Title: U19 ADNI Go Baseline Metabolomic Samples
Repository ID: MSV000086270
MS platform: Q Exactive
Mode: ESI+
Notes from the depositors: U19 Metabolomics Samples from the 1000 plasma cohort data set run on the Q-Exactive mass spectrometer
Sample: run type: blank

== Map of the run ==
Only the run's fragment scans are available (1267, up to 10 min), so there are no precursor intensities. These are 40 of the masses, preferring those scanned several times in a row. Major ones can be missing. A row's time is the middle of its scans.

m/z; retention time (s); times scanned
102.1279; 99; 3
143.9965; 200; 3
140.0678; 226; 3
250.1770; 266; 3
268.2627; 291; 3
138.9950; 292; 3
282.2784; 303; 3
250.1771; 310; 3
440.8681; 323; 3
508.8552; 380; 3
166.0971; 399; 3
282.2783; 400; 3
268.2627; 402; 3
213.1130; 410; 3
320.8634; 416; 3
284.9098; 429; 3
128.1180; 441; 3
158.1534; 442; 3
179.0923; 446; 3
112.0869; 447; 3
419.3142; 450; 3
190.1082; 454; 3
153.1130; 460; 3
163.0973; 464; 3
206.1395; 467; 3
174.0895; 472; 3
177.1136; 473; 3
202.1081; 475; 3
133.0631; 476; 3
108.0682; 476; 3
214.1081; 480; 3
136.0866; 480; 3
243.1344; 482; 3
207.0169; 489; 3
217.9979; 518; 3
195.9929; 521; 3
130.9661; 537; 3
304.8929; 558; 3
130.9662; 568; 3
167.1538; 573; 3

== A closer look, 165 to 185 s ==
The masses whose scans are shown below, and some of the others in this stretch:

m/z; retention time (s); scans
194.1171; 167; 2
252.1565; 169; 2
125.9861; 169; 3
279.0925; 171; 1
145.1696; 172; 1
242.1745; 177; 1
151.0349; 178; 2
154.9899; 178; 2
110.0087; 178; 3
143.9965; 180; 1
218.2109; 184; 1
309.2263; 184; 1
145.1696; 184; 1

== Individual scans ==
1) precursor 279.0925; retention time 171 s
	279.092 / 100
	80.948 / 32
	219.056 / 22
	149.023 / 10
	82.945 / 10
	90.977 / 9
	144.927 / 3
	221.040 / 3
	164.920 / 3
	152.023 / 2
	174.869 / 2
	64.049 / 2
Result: Best ion formula, uncertain: C18H16OP+. A better scan would help confirm this.

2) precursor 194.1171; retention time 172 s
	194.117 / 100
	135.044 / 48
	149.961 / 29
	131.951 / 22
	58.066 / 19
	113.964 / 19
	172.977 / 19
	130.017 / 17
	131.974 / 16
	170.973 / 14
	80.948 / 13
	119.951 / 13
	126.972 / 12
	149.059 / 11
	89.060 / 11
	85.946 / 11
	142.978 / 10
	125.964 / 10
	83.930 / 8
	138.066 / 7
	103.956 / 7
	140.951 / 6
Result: Ion formula C11H16NO2+; adduct and structure open. A better scan would help confirm this. Some main peaks are unassigned, so the spectrum may be mixed.

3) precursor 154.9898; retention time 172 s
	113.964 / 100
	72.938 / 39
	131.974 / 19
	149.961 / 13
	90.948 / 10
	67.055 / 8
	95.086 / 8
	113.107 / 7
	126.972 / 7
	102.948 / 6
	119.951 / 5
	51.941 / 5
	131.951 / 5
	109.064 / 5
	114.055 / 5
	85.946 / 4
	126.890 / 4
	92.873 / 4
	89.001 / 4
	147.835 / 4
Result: Likely inorganic or metal-containing ion.

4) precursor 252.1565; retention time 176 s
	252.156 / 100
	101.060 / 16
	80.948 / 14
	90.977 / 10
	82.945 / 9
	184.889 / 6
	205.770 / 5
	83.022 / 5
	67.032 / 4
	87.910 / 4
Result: Ion formula C12H23NNaO3+; adduct and structure open. This ion alone may not settle the call.

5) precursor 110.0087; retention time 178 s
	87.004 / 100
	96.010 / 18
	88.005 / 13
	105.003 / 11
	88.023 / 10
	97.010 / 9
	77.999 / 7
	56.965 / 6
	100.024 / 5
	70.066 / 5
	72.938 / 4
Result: Probably not a sample metabolite as such: magnesium adduct ion, MgC3H4NO2+.

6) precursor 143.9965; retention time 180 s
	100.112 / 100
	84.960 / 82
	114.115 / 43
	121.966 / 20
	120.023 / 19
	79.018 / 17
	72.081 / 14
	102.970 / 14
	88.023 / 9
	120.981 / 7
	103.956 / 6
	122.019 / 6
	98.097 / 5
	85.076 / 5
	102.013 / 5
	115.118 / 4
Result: Low-mass fragments fit 79.018 C5H3O+.

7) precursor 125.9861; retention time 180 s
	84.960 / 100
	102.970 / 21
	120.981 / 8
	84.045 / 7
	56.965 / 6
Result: Probably not a sample metabolite as such: calcium adduct ion, CaC3H4NO2+.

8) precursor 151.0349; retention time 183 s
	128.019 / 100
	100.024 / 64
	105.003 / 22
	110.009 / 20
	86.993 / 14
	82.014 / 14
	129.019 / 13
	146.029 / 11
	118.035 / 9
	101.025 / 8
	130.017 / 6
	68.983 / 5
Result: Probably not a sample metabolite as such: magnesium adduct ion, MgC5H7N2O2+.

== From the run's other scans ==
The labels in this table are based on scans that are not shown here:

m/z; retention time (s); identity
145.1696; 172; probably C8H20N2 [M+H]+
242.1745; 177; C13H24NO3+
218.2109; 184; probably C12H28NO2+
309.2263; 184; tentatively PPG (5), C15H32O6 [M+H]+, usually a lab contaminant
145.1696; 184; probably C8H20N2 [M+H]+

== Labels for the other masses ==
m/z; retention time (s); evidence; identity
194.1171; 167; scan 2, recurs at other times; probably C11H16NO2+ (the spectrum may be mixed) (perhaps background, or a peak's tail)
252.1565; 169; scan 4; probably C12H23NNaO3+
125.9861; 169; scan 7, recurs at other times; probably a calcium adduct ion (perhaps background, or a peak's tail)
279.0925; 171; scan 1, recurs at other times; tentatively C18H16OP+ (perhaps background, or a peak's tail)
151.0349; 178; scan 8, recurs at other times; probably a magnesium adduct ion (perhaps background, or a peak's tail)
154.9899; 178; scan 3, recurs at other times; probably an inorganic or metal-containing ion (perhaps background, or a peak's tail)
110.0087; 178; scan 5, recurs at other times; probably a magnesium adduct ion (perhaps background, or a peak's tail)
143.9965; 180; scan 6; unlabelled